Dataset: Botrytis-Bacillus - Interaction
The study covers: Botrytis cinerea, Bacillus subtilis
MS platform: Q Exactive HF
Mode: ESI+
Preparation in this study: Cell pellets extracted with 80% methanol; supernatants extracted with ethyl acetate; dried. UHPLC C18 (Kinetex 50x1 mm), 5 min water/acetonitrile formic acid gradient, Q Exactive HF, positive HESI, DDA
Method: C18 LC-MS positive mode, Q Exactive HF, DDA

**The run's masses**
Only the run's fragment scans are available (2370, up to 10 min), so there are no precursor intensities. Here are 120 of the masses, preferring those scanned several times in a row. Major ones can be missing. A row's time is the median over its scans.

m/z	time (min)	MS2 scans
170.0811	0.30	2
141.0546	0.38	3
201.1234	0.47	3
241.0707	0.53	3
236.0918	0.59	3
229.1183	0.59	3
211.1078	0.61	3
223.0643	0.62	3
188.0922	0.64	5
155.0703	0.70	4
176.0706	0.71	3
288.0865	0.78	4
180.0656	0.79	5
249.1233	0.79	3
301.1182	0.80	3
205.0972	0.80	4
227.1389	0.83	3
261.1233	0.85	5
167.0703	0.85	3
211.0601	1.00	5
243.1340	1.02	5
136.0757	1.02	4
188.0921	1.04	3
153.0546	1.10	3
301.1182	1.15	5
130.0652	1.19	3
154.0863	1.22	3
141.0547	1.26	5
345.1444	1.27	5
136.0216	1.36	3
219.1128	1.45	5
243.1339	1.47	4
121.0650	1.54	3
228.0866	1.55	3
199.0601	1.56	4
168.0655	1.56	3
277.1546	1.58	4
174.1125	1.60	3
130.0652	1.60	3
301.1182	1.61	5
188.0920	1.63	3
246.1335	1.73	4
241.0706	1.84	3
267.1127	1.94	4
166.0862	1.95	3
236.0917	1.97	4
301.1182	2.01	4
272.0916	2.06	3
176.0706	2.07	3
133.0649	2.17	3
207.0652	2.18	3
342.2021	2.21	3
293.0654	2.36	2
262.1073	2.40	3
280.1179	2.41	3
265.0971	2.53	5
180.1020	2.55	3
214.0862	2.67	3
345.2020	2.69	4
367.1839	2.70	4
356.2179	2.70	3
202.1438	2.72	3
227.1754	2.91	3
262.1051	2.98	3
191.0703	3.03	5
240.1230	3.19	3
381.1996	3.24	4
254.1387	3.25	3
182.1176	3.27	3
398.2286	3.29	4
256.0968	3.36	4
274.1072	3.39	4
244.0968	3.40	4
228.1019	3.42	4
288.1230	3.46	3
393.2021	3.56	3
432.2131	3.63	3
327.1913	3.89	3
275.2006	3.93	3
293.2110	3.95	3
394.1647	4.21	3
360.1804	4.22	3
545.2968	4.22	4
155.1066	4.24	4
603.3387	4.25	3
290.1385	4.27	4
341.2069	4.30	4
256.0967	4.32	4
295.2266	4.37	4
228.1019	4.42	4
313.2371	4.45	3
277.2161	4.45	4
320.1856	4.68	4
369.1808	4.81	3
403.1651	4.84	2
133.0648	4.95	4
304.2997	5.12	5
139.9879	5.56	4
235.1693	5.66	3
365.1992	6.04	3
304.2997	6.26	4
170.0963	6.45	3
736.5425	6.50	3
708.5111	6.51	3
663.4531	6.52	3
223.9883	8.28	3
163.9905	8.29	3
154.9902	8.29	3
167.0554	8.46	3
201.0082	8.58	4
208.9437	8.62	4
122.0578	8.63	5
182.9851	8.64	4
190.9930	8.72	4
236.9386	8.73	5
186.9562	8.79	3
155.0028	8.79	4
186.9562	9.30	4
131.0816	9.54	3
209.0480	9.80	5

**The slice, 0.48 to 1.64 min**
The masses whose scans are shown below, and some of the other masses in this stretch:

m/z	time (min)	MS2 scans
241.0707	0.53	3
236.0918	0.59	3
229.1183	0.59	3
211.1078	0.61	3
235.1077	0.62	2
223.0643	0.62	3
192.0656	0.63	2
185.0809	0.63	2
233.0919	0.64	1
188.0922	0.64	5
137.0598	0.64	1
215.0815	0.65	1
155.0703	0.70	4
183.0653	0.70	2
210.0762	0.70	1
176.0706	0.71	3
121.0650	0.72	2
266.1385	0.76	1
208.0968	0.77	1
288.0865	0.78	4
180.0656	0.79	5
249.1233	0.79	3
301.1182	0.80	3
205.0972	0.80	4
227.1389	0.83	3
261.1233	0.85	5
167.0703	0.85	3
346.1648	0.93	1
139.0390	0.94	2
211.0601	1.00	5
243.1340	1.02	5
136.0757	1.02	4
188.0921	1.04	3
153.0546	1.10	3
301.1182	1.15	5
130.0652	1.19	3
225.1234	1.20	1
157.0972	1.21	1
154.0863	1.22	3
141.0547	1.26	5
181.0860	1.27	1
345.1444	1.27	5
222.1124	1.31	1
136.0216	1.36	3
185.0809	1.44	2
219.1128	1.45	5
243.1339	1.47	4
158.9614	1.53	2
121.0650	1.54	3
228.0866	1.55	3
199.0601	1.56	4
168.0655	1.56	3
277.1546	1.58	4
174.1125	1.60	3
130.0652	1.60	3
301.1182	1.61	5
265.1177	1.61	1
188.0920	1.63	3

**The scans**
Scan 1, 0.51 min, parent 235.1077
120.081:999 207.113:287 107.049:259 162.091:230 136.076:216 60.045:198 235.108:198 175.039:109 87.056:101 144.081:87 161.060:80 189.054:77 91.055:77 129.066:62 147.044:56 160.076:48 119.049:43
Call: Ion C12H15N2O3+, likely [M+H]+ of C12H14N2O3; structure open. Confidence 0.71. Likely class: Carboxylic acids and derivatives.
Structure candidates, most likely first: 0.39 CYCLO(-PHE-SER), O=C1NC(Cc2ccccc2)C(=O)NC1CO as [M+H]+ | 0.04 cyclo(L-Tyr-Ala), CC1NC(=O)C(Cc2ccc(O)cc2)NC1=O as [M+H]+ | 0.04 Ser-phe, NC(CO)C(=O)NC(Cc1ccccc1)C(=O)O as [M+H-H2O]+ | 0.53 none of these
Peak formulas, by exact mass: 60.045 = C2H6NO+ | 87.056 = C3H7N2O+ | 91.055 = C7H7+ | 107.049 = C7H7O+ | 119.049 = C8H7O+ | 120.081 = C8H10N+ | 129.066 = C5H9N2O2+ | 136.076 = C8H10NO+ | 144.081 = C10H10N+ | 147.044 = C9H7O2+ | 160.076 = C10H10NO+ | 161.060 = C10H9O2+ | 162.091 = C10H12NO+ | 175.039 = C10H7O3+ | 189.054 = C11H9O3+ | 207.113 = C11H15N2O2+ | 235.108 = C12H15N2O3+ precursor

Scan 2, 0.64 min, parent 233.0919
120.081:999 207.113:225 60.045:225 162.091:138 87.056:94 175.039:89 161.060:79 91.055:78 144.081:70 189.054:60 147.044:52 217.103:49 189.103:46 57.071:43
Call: Tentative composition C12H13N2O3+. Confidence 0.51.
Peak formulas, by exact mass: 57.071 = C4H9+ | 60.045 = C2H6NO+ | 87.056 = C3H7N2O+ | 91.055 = C7H7+ | 120.081 = C8H10N+ | 144.081 = C10H10N+ | 147.044 = C9H7O2+ | 161.060 = C10H9O2+ | 162.091 = C10H12NO+ | 175.039 = C10H7O3+ | 189.054 = C11H9O3+ | 189.103 = C11H13N2O+

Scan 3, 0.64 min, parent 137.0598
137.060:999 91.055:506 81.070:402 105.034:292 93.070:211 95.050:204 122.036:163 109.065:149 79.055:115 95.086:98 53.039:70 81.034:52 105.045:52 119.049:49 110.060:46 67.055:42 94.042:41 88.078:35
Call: Composition C8H9O2+; not identified further. Confidence 1.00. Likely class: Benzene and substituted derivatives.
Peak formulas, by exact mass: 53.039 = C4H5+ | 67.055 = C5H7+ | 79.055 = C6H7+ | 81.034 = C5H5O+ | 81.070 = C6H9+ | 91.055 = C7H7+ | 93.070 = C7H9+ | 95.050 = C6H7O+ | 105.034 = C7H5O+ | 109.065 = C7H9O+ | 119.049 = C8H7O+ | 122.036 = C7H6O2+• | 137.060 = C8H9O2+ precursor

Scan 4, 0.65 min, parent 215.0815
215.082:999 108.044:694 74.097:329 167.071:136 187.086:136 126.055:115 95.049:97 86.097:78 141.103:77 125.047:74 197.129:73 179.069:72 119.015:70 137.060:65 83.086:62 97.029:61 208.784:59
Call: Tentative composition C12H11N2O2+. Confidence 0.52.
Peak formulas, by exact mass: 95.049 = C6H7O+ | 97.029 = C5H5O2+ | 108.044 = C6H6NO+ | 125.047 = C6H7NO2+• | 126.055 = C6H8NO2+ | 137.060 = C8H9O2+ | 187.086 = C11H11N2O+ | 215.082 = C12H11N2O2+ precursor

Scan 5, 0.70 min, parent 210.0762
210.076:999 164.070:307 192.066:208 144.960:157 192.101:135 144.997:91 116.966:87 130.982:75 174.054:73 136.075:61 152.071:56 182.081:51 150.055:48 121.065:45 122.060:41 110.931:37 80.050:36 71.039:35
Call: Composition C10H12NO4+; not identified further. This scan alone may not settle the call. Confidence 0.98.
Peak formulas, by exact mass: 80.050 = C5H6N+ | 121.065 = C8H9O+ | 122.060 = C7H8NO+ | 136.075 = C8H10NO+ | 150.055 = C8H8NO2+ | 152.071 = C8H10NO2+ | 164.070 = C9H10NO2+ | 174.054 = C10H8NO2+ | 182.081 = C9H12NO3+ | 192.066 = C10H10NO3+ | 210.076 = C10H12NO4+ precursor

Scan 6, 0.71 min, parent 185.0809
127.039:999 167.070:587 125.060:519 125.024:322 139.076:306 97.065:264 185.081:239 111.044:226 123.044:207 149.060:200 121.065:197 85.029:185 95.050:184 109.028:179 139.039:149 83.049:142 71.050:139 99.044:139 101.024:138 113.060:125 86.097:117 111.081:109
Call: Formula only (level 4): C9H12O4, [M+H]+.
Peak formulas, by exact mass: 71.050 = C4H7O+ | 83.049 = C5H7O+ | 85.029 = C4H5O2+ | 95.050 = C6H7O+ | 97.065 = C6H9O+ | 99.044 = C5H7O2+ | 101.024 = C4H5O3+ | 109.028 = C6H5O2+ | 111.044 = C6H7O2+ | 111.081 = C7H11O+ | 113.060 = C6H9O2+ | 121.065 = C8H9O+ | 123.044 = C7H7O2+ | 125.024 = C6H5O3+ | 125.060 = C7H9O2+ | 127.039 = C6H7O3+ | 139.039 = C7H7O3+ | 139.076 = C8H11O2+ | 149.060 = C9H9O2+ | 167.070 = C9H11O3+ | 185.081 = C9H13O4+ precursor

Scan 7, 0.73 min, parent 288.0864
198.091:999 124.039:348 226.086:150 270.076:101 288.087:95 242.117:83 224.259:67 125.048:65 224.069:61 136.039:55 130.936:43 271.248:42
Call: Ion C15H14NO5+, likely [M+H]+ of C15H13NO5; structure open. Confidence 0.87.
Peak formulas, by exact mass: 124.039 = C6H6NO2+ | 136.039 = C7H6NO2+ | 198.091 = C13H12NO+ | 226.086 = C14H12NO2+ | 270.076 = C15H12NO4+ | 288.087 = C15H14NO5+ precursor

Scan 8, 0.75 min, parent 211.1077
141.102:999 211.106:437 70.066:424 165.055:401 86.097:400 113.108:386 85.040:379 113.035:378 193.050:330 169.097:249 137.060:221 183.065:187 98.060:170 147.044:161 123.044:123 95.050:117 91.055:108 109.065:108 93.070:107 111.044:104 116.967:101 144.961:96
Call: Composition C10H15N2O3+; not identified further. Confidence 0.98. Likely class: Carboxylic acids and derivatives.
Peak formulas, by exact mass: 70.066 = C4H8N+ | 85.040 = C3H5N2O+ | 86.097 = C5H12N+ | 91.055 = C7H7+ | 93.070 = C7H9+ | 95.050 = C6H7O+ | 98.060 = C5H8NO+ | 109.065 = C7H9O+ | 111.044 = C6H7O2+ | 113.035 = C4H5N2O2+ | 113.108 = C6H13N2+ | 123.044 = C7H7O2+ | 137.060 = C8H9O2+ | 141.102 = C7H13N2O+ | 147.044 = C9H7O2+ | 165.055 = C9H9O3+ | 169.097 = C8H13N2O2+

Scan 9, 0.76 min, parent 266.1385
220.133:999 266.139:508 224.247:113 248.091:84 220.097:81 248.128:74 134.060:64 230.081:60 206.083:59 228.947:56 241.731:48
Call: Composition C14H20NO4+; not identified further. Confidence 0.97. Likely class: Carboxylic acids and derivatives.
Peak formulas, by exact mass: 134.060 = C8H8NO+ | 220.097 = C12H14NO3+ | 220.133 = C13H18NO2+ | 248.128 = C14H18NO3+ | 266.139 = C14H20NO4+ precursor

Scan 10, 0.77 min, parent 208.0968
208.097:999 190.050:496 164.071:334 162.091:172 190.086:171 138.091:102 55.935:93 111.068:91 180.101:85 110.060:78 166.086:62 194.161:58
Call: Ion C11H14NO3+, likely [M+H]+ of C11H13NO3; structure open. Confidence 0.72.
Peak formulas, by exact mass: 110.060 = C6H8NO+ | 138.091 = C8H12NO+ | 162.091 = C10H12NO+ | 164.071 = C9H10NO2+ | 166.086 = C9H12NO2+ | 190.086 = C11H12NO2+ | 208.097 = C11H14NO3+ precursor

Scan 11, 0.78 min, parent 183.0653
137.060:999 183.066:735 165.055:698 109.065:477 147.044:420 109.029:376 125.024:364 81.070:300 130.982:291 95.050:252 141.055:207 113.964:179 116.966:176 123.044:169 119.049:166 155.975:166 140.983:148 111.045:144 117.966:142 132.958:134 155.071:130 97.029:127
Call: Composition C9H11O4+; not identified further. Confidence 1.00.
Peak formulas, by exact mass: 81.070 = C6H9+ | 95.050 = C6H7O+ | 97.029 = C5H5O2+ | 109.029 = C6H5O2+ | 109.065 = C7H9O+ | 111.045 = C6H7O2+ | 119.049 = C8H7O+ | 123.044 = C7H7O2+ | 125.024 = C6H5O3+ | 137.060 = C8H9O2+ | 141.055 = C7H9O3+ | 147.044 = C9H7O2+ | 155.071 = C8H11O3+ | 165.055 = C9H9O3+ | 183.066 = C9H11O4+ precursor

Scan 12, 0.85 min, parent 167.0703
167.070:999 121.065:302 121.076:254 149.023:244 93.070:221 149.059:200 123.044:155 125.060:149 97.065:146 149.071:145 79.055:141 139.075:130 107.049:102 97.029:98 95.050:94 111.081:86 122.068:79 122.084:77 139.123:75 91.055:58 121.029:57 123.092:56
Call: Composition C9H11O3+; not identified further. Confidence 1.00.
Peak formulas, by exact mass: 79.055 = C6H7+ | 91.055 = C7H7+ | 93.070 = C7H9+ | 95.050 = C6H7O+ | 97.029 = C5H5O2+ | 97.065 = C6H9O+ | 107.049 = C7H7O+ | 111.081 = C7H11O+ | 121.029 = C7H5O2+ | 121.065 = C8H9O+ | 123.044 = C7H7O2+ | 125.060 = C7H9O2+ | 139.075 = C8H11O2+ | 149.059 = C9H9O2+ | 167.070 = C9H11O3+ precursor

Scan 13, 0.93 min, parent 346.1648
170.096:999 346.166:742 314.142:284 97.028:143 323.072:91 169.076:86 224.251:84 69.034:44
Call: Tentative composition C19H24NO5+. Confidence 0.53.
Peak formulas, by exact mass: 69.034 = C4H5O+ | 97.028 = C5H5O2+ | 170.096 = C12H12N+ | 346.166 = C19H24NO5+ precursor

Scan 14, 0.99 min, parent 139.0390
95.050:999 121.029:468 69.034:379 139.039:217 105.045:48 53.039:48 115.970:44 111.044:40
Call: Ion C7H7O3+, likely [M+H]+ of C7H6O3; structure open. Confidence 0.95. Likely class: Benzene and substituted derivatives.
Structure candidates for C7H6O3 [M+H]+, most likely first: 0.39 4-Hydroxybenzoic acid, O=C(O)c1ccc(O)cc1 | 0.12 3-hydroxybenzoic acid, O=C(O)c1cccc(O)c1 | 0.03 Salicylic acid, O=C(O)c1ccccc1O | 0.46 none of these
Peak formulas, by exact mass: 53.039 = C4H5+ | 69.034 = C4H5O+ | 95.050 = C6H7O+ | 111.044 = C6H7O2+ | 121.029 = C7H5O2+ | 139.039 = C7H7O3+ precursor

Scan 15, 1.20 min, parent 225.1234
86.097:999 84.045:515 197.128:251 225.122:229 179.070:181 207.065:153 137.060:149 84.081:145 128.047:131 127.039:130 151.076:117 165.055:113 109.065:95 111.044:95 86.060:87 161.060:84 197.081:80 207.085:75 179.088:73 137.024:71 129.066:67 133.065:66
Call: Tentative composition C11H17N2O3+. Confidence 0.83. Likely class: Carboxylic acids and derivatives.
Peak formulas, by exact mass: 84.045 = C4H6NO+ | 84.081 = C5H10N+ | 86.060 = C4H8NO+ | 86.097 = C5H12N+ | 109.065 = C7H9O+ | 111.044 = C6H7O2+ | 127.039 = C6H7O3+ | 129.066 = C5H9N2O2+ | 133.065 = C9H9O+ | 137.024 = C7H5O3+ | 137.060 = C8H9O2+ | 151.076 = C9H11O2+ | 161.060 = C10H9O2+ | 165.055 = C9H9O3+ | 179.070 = C10H11O3+ | 197.128 = C10H17N2O2+ | 225.122 = C11H17N2O3+ precursor

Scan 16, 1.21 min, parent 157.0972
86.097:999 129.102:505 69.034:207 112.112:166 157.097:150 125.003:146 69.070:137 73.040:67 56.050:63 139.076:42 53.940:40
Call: Ion C7H13N2O2+, likely [M+H]+ of C7H12N2O2; structure open. Confidence 0.71.
Structure candidates, most likely first: 0.13 5-isobutylhydantoin, CC(C)CC1NC(=O)NC1=O as [M+H]+ | 0.05 5-butan-2-ylimidazolidine-2,4-dione, CCC(C)C1NC(=O)NC1=O as [M+H]+ | 0.04 CC(C)CC(NC(N)=O)C(=O)O as [M+H-H2O]+ | 0.78 none of these
Peak formulas, by exact mass: 56.050 = C3H6N+ | 69.034 = C4H5O+ | 69.070 = C5H9+ | 73.040 = C2H5N2O+ | 86.097 = C5H12N+ | 129.102 = C6H13N2O+ | 157.097 = C7H13N2O2+ precursor

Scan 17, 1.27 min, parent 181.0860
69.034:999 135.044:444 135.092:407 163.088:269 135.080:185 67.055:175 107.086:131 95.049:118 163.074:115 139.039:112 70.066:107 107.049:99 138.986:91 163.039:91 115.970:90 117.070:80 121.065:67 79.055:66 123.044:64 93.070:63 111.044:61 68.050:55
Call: Mass differences fit C3H6 to 139.039, CH2O2 to 135.080, C2H6O to 135.044, C2H2O3 to 107.086. By mass alone: 139.039 C7H7O3+, 135.092 C8H11N2+, 135.080 C9H11O+, 123.044 C7H7O2+, 121.065 C8H9O+, 117.070 C9H9+, 111.044 C6H7O2+, 107.086 C8H11+, 107.049 C7H7O+, 95.049 C6H7O+, 93.070 C7H9+, 79.055 C6H7+, 70.066 C4H8N+, 69.034 C4H5O+, 67.055 C5H7+.

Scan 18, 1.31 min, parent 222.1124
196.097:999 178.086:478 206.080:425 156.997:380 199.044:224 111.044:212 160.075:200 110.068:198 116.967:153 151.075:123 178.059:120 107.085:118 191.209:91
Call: Ion C12H16NO3+, likely [M+H]+ of C12H15NO3; structure open. Confidence 0.82.
Peak formulas, by exact mass: 107.085 = C8H11+ | 111.044 = C6H7O2+ | 151.075 = C9H11O2+ | 178.086 = C10H12NO2+ | 196.097 = C10H14NO3+

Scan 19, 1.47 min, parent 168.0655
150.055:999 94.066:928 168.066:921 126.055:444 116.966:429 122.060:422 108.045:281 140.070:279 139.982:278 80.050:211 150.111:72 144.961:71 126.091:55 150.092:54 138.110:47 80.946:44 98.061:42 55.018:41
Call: Ion C8H10NO3+, likely [M+H]+ of C8H9NO3; structure open. Confidence 0.87.
Peak formulas, by exact mass: 55.018 = C3H3O+ | 80.050 = C5H6N+ | 94.066 = C6H8N+ | 98.061 = C5H8NO+ | 108.045 = C6H6NO+ | 122.060 = C7H8NO+ | 126.055 = C6H8NO2+ | 140.070 = C7H10NO2+ | 150.055 = C8H8NO2+ | 168.066 = C8H10NO3+ precursor

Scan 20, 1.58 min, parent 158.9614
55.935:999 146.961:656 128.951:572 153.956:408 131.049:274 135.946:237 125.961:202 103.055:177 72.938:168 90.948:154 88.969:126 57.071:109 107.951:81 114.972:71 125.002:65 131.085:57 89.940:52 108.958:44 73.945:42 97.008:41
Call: Likely salt cluster ion. Confidence 0.80.

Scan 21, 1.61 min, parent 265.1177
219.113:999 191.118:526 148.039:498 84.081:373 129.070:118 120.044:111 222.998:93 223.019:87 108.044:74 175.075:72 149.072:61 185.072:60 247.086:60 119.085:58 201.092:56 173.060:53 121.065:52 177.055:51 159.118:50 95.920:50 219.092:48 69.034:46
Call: Ion C13H17N2O4+, likely [M+H]+ of C13H16N2O4; structure open. Confidence 0.72. Likely class: Carboxylic acids and derivatives.
Peak formulas, by exact mass: 69.034 = C4H5O+ | 84.081 = C5H10N+ | 108.044 = C6H6NO+ | 119.085 = C9H11+ | 120.044 = C7H6NO+ | 121.065 = C8H9O+ | 129.070 = C10H9+ | 148.039 = C8H6NO2+ | 149.072 = C8H9N2O+ | 173.060 = C11H9O2+ | 175.075 = C11H11O2+ | 177.055 = C10H9O3+ | 185.072 = C11H9N2O+ | 191.118 = C11H15N2O+ | 219.113 = C12H15N2O2+

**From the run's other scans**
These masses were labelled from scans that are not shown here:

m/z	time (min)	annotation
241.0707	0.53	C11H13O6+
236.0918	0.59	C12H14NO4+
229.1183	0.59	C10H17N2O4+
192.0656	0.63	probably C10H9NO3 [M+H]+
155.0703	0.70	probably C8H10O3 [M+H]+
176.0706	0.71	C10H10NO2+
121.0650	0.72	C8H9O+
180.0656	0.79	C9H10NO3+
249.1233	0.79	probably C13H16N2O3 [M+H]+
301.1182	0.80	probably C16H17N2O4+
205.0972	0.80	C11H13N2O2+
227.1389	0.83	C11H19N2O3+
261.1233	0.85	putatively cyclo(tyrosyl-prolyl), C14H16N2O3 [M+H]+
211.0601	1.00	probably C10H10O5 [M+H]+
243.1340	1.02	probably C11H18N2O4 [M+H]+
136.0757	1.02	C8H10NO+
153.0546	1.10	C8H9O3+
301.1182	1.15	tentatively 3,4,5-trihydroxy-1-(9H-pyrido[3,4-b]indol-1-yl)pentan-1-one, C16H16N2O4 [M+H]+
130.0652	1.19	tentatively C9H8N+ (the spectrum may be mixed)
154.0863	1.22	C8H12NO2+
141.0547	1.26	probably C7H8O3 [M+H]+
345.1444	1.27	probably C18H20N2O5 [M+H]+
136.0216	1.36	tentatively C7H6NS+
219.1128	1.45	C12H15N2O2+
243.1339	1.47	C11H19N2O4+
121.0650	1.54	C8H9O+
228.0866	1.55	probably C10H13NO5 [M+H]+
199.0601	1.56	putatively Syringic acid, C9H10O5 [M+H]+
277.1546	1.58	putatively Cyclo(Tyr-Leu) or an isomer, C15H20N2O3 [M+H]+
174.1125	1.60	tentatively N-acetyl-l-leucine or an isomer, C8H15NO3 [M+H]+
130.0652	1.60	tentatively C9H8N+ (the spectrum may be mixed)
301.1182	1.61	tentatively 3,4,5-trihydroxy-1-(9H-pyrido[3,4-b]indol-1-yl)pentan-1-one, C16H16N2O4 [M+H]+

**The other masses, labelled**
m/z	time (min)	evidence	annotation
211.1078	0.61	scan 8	C10H15N2O3+
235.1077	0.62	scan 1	probably C12H14N2O3 [M+H]+
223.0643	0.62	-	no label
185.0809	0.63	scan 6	probably C9H12O4 [M+H]+
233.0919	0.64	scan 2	tentatively C12H13N2O3+
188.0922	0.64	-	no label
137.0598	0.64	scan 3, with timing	probably [M+H-H2O]+ of the molecule that gives 155.0703 (C8H10O3)
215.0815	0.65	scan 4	tentatively C12H11N2O2+
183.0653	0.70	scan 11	C9H11O4+
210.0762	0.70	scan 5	probably C10H12NO4+
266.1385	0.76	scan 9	C14H20NO4+
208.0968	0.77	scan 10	probably C11H13NO3 [M+H]+
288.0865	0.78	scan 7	probably C15H13NO5 [M+H]+
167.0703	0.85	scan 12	C9H11O3+
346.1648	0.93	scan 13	tentatively C19H24NO5+
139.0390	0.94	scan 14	probably C7H6O3 [M+H]+
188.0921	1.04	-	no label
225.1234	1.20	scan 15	tentatively C11H17N2O3+
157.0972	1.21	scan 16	probably C7H12N2O2 [M+H]+
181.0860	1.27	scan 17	no label
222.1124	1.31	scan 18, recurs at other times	probably C12H15NO3 [M+H]+ (perhaps background, or a peak's tail)
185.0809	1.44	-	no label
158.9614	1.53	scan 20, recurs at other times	probably a salt cluster ion (perhaps background, or a peak's tail)
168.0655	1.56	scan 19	probably C8H9NO3 [M+H]+
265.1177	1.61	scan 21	probably C13H16N2O4 [M+H]+
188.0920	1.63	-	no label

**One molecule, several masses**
- At 0.70 min, 2 masses probably come from one molecule, C8H10O3: 155.0703 [M+H]+ and 137.0598 [M+H-H2O]+.